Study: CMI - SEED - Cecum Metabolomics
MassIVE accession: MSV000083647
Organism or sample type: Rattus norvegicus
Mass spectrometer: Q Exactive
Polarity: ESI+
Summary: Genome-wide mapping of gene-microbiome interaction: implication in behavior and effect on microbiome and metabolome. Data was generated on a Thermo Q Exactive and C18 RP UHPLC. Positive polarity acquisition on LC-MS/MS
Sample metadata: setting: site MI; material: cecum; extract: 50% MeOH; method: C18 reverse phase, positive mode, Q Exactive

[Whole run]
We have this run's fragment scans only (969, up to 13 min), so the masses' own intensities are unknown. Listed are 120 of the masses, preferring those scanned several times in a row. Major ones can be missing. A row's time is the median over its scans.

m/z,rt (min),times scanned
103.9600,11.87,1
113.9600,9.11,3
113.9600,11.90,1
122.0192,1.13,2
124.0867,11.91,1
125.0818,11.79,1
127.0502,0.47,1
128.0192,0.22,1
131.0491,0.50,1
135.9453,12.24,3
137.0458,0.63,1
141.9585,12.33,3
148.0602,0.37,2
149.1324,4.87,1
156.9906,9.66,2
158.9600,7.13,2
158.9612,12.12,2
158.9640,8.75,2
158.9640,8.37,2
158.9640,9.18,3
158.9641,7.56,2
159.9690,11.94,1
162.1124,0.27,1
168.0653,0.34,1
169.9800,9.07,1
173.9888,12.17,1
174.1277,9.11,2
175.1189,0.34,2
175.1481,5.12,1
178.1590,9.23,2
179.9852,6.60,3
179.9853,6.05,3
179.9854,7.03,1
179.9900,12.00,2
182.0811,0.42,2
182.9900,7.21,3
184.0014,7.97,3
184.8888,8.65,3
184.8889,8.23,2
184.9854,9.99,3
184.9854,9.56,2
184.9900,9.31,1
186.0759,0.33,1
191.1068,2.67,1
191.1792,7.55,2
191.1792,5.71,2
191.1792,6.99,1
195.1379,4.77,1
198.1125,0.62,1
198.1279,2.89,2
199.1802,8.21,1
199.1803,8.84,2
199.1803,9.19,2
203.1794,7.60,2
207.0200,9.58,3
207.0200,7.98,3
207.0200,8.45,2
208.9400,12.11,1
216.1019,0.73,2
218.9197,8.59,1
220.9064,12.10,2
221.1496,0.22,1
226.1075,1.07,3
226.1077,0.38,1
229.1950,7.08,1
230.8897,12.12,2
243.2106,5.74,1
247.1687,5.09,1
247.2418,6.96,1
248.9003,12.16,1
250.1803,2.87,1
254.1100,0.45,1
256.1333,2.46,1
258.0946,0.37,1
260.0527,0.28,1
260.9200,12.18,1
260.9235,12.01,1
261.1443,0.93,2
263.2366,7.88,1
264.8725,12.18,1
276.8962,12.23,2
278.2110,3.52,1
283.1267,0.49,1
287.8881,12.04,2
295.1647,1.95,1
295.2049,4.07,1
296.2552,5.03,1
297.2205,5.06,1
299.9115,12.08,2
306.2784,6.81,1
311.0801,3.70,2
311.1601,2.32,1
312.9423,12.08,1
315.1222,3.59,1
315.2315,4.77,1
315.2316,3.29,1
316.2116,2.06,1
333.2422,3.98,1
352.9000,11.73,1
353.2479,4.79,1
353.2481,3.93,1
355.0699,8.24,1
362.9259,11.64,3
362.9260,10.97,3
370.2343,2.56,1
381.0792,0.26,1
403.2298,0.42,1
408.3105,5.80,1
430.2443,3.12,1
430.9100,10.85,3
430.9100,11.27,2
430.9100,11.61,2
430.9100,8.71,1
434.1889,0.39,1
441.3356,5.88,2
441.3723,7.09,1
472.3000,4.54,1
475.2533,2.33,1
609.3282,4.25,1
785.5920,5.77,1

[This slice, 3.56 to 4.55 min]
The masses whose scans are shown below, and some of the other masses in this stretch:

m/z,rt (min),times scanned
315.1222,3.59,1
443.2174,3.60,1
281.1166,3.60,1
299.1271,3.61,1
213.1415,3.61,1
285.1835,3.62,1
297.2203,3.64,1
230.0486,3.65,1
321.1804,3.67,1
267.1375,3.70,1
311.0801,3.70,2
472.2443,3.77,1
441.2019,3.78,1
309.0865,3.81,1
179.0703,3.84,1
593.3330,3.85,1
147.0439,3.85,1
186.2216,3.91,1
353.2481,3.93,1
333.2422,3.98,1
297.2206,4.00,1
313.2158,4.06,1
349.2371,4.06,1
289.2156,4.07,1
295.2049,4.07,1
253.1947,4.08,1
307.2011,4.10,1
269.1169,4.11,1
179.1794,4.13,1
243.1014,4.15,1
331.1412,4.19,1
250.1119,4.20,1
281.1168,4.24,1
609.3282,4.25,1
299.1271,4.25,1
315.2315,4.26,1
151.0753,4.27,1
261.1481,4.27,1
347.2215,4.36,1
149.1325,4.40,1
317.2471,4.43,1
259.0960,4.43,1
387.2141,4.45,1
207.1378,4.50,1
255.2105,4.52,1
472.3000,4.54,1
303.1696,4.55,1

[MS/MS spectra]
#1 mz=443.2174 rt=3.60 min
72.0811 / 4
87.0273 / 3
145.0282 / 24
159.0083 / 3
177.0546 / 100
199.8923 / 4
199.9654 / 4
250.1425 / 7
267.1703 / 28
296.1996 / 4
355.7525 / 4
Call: Assigned product ions: 267.1703 C14H23N2O3+, 177.0546 C10H9O3+. Ion formula C24H31N2O6+; adduct and structure open. (p = 0.95) Class: Cinnamic acids and derivatives.

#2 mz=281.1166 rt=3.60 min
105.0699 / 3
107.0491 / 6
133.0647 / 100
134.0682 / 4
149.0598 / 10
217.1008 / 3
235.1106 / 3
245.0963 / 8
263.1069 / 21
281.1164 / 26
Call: Peaks explained: 263.1069 C18H15O2+, 245.0963 C18H13O+, 149.0598 C9H9O2+, 133.0647 C9H9O+. Ion formula C18H17O3+; adduct and structure open. (p = 0.98) Class: Furanoid lignans.

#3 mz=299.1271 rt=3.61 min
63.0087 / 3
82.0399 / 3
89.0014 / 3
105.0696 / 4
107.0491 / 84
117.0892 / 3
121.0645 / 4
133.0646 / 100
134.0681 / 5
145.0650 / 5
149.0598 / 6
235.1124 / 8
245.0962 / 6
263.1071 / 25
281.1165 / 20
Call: Peaks explained: 133.0646 C9H9O+, 107.0491 C7H7O+. [M+H]+, C18H18O4, O=C1OCC(Cc2cccc(O)c2)C1Cc1cccc(O)c1, Enterolactone [level 2]

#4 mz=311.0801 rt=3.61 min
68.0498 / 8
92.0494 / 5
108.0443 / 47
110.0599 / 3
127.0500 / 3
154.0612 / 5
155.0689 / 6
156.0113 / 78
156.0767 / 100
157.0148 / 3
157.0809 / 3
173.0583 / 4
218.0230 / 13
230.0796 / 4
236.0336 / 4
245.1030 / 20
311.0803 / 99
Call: Fragment formulas: 156.0767 C6H10N3O2+, 156.0113 C6H6NO2S+, 108.0443 C6H6NO+. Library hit: Sulfadimethoxine; C12H14N4O4S; [M+H]+; COc1cc(NS(=O)(=O)c2ccc(N)cc2)nc(OC)n1. Could also be Sulfadoxine (COc1ncnc(NS(=O)(=O)c2ccc(N)cc2)c1OC).

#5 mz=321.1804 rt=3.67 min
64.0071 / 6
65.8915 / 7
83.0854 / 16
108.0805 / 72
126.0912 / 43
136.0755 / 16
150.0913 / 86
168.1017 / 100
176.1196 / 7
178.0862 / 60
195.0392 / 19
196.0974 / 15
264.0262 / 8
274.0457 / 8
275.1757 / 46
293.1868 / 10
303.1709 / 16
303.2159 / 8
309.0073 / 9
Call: C17H25N2O4+; most likely C17H24N2O4 as [M+H]+. No structure assigned. (p = 0.90)

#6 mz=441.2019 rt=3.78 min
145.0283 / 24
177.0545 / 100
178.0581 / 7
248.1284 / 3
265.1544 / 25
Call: Neutral losses: C10H8O3 (a feruloyl unit) to 265.1544. Diagnostic: 177.0545 feruloyl acylium. Diferuloyl putrescine, C24H28N2O6, [M+H]+, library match (level 2). SMILES COc1cc(C=CC(=O)NCCCCNC(=O)C=Cc2ccc(O)c(OC)c2)ccc1O

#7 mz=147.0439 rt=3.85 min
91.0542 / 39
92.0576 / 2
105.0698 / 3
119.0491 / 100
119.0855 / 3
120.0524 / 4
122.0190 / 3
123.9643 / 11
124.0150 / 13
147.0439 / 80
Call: Ion formula C9H7O2+; adduct and structure open. May be an in-source fragment. (p = 1.00)

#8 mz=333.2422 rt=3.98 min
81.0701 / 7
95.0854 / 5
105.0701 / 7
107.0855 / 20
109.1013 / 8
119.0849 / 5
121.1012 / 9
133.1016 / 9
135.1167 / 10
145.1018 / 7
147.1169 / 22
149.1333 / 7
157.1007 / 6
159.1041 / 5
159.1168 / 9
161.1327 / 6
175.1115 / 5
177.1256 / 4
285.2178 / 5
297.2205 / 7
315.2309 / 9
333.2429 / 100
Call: Assigned product ions: 315.2309 C21H31O2+, 147.1169 C11H15+, 135.1167 C10H15+, 133.1016 C10H13+, 121.1012 C9H13+, 107.0855 C8H11+. Ion formula C21H33O3+; adduct and structure open. (p = 1.00)

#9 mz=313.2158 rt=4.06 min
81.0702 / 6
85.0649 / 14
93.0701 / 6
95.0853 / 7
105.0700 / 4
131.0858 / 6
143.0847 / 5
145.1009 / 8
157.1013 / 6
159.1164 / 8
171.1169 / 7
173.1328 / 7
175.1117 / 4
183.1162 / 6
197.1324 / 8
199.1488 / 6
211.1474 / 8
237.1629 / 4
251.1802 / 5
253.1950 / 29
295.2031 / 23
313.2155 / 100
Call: Fragments: 253.1950 C19H25+, 211.1474 C16H19+, 159.1164 C12H15+, 85.0649 C5H9O+. Ion formula C21H29O2+; adduct and structure open. (p = 1.00)

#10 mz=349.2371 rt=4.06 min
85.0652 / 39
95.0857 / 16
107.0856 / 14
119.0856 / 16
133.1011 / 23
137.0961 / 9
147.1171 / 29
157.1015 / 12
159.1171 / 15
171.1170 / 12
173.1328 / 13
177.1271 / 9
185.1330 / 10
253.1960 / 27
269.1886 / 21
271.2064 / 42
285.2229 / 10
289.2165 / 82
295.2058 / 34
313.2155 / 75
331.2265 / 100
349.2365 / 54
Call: Fragment formulas: 331.2265 C21H31O3+, 313.2155 C21H29O2+, 289.2165 C19H29O2+. C21H33O4+; most likely C21H32O4 as [M+H]+. No structure assigned. (p = 0.92). Class: Steroids and steroid derivatives.
Structure candidates for C21H32O4 [M+H]+, most likely first:
- CC(=O)C1(O)CCC2C3CCC4CC(O)CCC4(C)C3C(=O)CC21C: 0.35
- CC(=O)C1CCC2C3CCC4CC(O)C(O)CC4(C)C3C(=O)CC12C: 0.09
- Alfadolone, CC12CC(=O)C3C(CCC4CC(O)CCC43C)C1CCC2C(=O)CO: 0.08
- CC(=O)C1CCC2C3CCC4CC(=O)C(O)(O)CC4(C)C3CCC12C: 0.04
- CC(=O)C1CCC2C3CCC4CC5(O)CCC4(C)C3(O5)C(O)CC12C: 0.03
- not listed: 0.41

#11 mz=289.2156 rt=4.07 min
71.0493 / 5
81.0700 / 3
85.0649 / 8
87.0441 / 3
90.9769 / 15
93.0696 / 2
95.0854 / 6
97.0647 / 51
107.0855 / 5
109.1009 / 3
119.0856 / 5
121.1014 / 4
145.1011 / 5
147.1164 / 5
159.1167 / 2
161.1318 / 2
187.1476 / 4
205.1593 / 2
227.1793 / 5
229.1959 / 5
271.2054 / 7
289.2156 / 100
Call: Peaks explained: 271.2054 C19H27O+, 229.1959 C17H25+, 147.1164 C11H15+, 97.0647 C6H9O+, 95.0854 C7H11+, 85.0649 C5H9O+. Ion formula C19H29O2+; adduct and structure open. (p = 1.00)

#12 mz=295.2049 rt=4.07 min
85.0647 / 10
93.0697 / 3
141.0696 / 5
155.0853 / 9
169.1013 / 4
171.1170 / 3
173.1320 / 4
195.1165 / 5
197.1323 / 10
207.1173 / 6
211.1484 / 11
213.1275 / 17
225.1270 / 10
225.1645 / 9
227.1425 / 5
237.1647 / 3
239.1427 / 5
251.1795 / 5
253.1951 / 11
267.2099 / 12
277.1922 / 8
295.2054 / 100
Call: Assigned ions: 267.2099 C20H27+, 253.1951 C19H25+, 225.1270 C16H17O+, 213.1275 C15H17O+, 211.1484 C16H19+, 197.1323 C15H17+. Ion formula C21H27O+; adduct and structure open. (p = 0.92)

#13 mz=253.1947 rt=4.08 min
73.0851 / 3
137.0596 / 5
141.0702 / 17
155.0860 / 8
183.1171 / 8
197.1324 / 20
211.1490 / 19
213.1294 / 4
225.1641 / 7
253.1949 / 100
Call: Fragment formulas: 225.1641 C17H21+, 211.1490 C16H19+, 197.1324 C15H17+, 183.1171 C14H15+, 155.0860 C12H11+, 141.0702 C11H9+. Ion formula C19H25+; adduct and structure open. (p = 1.00)

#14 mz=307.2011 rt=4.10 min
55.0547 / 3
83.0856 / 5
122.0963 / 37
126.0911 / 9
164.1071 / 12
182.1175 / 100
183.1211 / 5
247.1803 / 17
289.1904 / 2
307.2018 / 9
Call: Fragment formulas: 182.1175 C10H16NO2+, 122.0963 C8H12N+. Best ion formula, uncertain: C17H27N2O3+. (p = 0.51)

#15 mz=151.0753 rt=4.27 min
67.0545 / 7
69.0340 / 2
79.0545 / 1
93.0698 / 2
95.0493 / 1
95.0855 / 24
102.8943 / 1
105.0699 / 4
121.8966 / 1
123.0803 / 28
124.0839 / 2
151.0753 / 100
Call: Ion formula C9H11O2+; adduct and structure open. (p = 1.00)

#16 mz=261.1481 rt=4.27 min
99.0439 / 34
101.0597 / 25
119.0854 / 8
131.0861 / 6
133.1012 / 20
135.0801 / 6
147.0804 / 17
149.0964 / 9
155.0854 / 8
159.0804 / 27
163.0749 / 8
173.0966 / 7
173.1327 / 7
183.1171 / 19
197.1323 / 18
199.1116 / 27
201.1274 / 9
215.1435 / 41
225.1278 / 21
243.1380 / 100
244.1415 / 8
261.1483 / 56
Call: Assigned product ions: 243.1380 C16H19O2+, 215.1435 C15H19O+, 159.0804 C11H11O+, 99.0439 C5H7O2+. Ion formula C16H21O3+; adduct and structure open. (p = 1.00)

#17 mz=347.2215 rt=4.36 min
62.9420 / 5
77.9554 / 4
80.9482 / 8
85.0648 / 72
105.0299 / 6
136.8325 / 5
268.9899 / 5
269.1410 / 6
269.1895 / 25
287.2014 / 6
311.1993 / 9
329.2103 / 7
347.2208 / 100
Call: Fragment formulas: 329.2103 C21H29O3+, 287.2014 C19H27O2+, 269.1895 C19H25O+, 85.0648 C5H9O+. C21H31O4+; most likely C21H30O4 as [M+H]+. No structure assigned. (p = 0.95). Class: Steroids and steroid derivatives.
Structure candidates for C21H30O4 [M+H]+, most likely first:
- CC(=O)C1CCC2C3=CC(=O)C4CC(O)C(O)CC4(C)C3CCC12C: 0.06
- CC(=O)C1CCC2C3C(=O)C=C4CC(O)CCC4(C)C3C(O)CC12C: 0.06
- 6beta,11alpha-Dihydroxyprogesterone, CC(=O)C1CCC2C3CC(O)C4=CC(=O)CCC4(C)C3C(O)CC12C: 0.06
- CC(=O)C1CCC2C3CC(O)C4=CC(=O)CCC4(C)C3(O)CCC12C: 0.06
- CC(=O)C1CCC2C3CC(O)C4=CC(=O)CC(O)C4(C)C3CCC12C: 0.03
- not listed: 0.73

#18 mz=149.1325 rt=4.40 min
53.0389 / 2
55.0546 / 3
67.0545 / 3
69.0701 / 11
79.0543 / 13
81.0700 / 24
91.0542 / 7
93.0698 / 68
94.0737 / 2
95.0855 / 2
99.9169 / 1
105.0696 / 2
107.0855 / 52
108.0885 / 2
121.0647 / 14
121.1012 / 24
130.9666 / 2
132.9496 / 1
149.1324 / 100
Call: Peaks explained: 121.1012 C9H13+, 107.0855 C8H11+, 93.0698 C7H9+. Ion formula C11H17+; adduct and structure open. (p = 1.00)

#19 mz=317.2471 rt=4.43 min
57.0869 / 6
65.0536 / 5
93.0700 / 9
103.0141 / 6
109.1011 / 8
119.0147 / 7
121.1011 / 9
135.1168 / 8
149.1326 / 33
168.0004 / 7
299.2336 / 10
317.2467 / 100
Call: Fragments: 149.1326 C11H17+, 121.1011 C9H13+, 109.1011 C8H13+, 93.0700 C7H9+. Ion formula C21H33O2+; adduct and structure open. (p = 0.99).
Structure candidates for C21H32O2 [M+H]+, most likely first:
- C=C1CCC2C(C)(C)CCCC2(C)C1CCC1(C)C=CC(=O)O1: 0.16
- 3-Ethynyl-5alpha-androstane-3beta,17beta-diol, C#CC1(O)CCC2(C)C(CCC3C4CCC(O)C4(C)CCC32)C1: 0.06
- not listed: 0.78

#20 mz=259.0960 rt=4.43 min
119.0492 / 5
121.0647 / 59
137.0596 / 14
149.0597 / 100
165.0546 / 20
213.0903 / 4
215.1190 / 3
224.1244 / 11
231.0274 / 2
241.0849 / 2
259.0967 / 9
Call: O-Desmethylangolensin, CC(C(=O)c1ccc(O)cc1O)c1ccc(O)cc1; C15H14O4, [M+H]+. No standard was run. (p = 0.96). Class: Stilbenes.
Structure candidates for C15H14O4 [M+H]+, most likely first:
- O-Desmethylangolensin, CC(C(=O)c1ccc(O)cc1O)c1ccc(O)cc1: 0.96
- not listed: 0.04

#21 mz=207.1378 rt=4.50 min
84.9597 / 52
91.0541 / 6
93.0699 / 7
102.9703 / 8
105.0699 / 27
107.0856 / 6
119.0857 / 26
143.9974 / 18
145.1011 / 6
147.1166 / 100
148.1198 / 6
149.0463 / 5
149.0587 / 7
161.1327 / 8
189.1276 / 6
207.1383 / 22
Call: Peaks explained: 147.1166 C11H15+, 119.0857 C9H11+, 105.0699 C8H9+. Ion formula C13H19O2+; adduct and structure open. (p = 1.00)

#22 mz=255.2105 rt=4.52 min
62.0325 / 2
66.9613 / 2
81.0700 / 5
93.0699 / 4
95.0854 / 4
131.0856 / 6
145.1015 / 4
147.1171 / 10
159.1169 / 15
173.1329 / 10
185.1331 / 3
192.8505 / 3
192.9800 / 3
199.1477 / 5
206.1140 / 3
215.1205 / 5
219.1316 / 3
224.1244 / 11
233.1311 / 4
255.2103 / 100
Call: Assigned product ions: 173.1329 C13H17+, 159.1169 C12H15+, 147.1171 C11H15+, 131.0856 C10H11+. Ion formula C19H27+; adduct and structure open. (p = 1.00).
Structure candidates for C19H30O2 [M+H-2H2O]+, most likely first:
- Androsterone, CC12CCC3C(CCC4CC(O)CCC43C)C1CCC2=O: 0.12
- CC12C=CCC1C1C(O)CC3CC(O)CCC3(C)C1CC2: 0.06
- not listed: 0.82

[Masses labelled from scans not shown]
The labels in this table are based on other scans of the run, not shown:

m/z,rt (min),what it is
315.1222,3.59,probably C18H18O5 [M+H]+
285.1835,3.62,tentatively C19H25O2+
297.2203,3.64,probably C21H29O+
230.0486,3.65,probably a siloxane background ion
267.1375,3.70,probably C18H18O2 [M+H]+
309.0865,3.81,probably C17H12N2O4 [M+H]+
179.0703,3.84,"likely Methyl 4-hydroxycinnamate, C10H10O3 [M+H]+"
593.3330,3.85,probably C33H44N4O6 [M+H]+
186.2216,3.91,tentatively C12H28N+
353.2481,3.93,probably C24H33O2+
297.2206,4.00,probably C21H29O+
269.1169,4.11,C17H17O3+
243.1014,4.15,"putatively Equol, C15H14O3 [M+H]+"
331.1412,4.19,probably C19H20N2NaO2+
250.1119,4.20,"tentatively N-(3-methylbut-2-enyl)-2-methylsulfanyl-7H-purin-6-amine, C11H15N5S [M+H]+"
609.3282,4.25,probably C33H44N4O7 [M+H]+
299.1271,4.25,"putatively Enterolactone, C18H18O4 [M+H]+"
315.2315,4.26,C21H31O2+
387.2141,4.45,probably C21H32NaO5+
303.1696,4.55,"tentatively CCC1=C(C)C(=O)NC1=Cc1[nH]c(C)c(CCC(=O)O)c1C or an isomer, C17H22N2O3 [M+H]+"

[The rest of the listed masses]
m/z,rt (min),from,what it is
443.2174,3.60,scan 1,C24H31N2O6+
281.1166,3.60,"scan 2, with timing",probably [M+H-H2O]+ of the molecule that gives 299.1271 (putatively Enterolactone)
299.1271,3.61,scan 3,"putatively Enterolactone, C18H18O4 [M+H]+"
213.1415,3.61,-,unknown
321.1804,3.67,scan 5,probably C17H24N2O4 [M+H]+
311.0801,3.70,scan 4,"putatively Sulfadimethoxine or an isomer, C12H14N4O4S [M+H]+, often an added standard"
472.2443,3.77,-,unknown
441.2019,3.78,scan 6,"putatively Diferuloyl putrescine, C24H28N2O6 [M+H]+"
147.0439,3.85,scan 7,C9H7O2+
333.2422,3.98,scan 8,C21H33O3+
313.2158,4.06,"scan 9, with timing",probably [M+H-2H2O]+ of the molecule that gives 349.2371 (C21H32O4)
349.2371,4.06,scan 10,probably C21H32O4 [M+H]+
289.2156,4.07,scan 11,C19H29O2+
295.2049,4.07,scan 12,C21H27O+
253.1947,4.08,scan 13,C19H25+
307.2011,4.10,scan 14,tentatively C17H27N2O3+
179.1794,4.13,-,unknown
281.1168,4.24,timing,probably [M+H-H2O]+ of the molecule that gives 299.1271 (putatively Enterolactone)
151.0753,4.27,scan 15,C9H11O2+
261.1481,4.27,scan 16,C16H21O3+
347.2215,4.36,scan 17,probably C21H30O4 [M+H]+
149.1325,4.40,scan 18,C11H17+
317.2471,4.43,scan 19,C21H33O2+
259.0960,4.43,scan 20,"O-Desmethylangolensin, C15H14O4 [M+H]+"
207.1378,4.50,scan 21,C13H19O2+
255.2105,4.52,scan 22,C19H27+
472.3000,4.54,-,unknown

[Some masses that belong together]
- At 3.61 min, 2 masses probably come from one molecule, putatively Enterolactone (C18H18O4): 299.1271 [M+H]+ and 281.1166 [M+H-H2O]+.
- At 4.06 min, 2 masses probably come from one molecule, C21H32O4: 349.2371 [M+H]+ and 313.2158 [M+H-2H2O]+.
- At 4.25 min, 2 masses probably come from one molecule, putatively Enterolactone (C18H18O4): 299.1271 [M+H]+ and 281.1168 [M+H-H2O]+.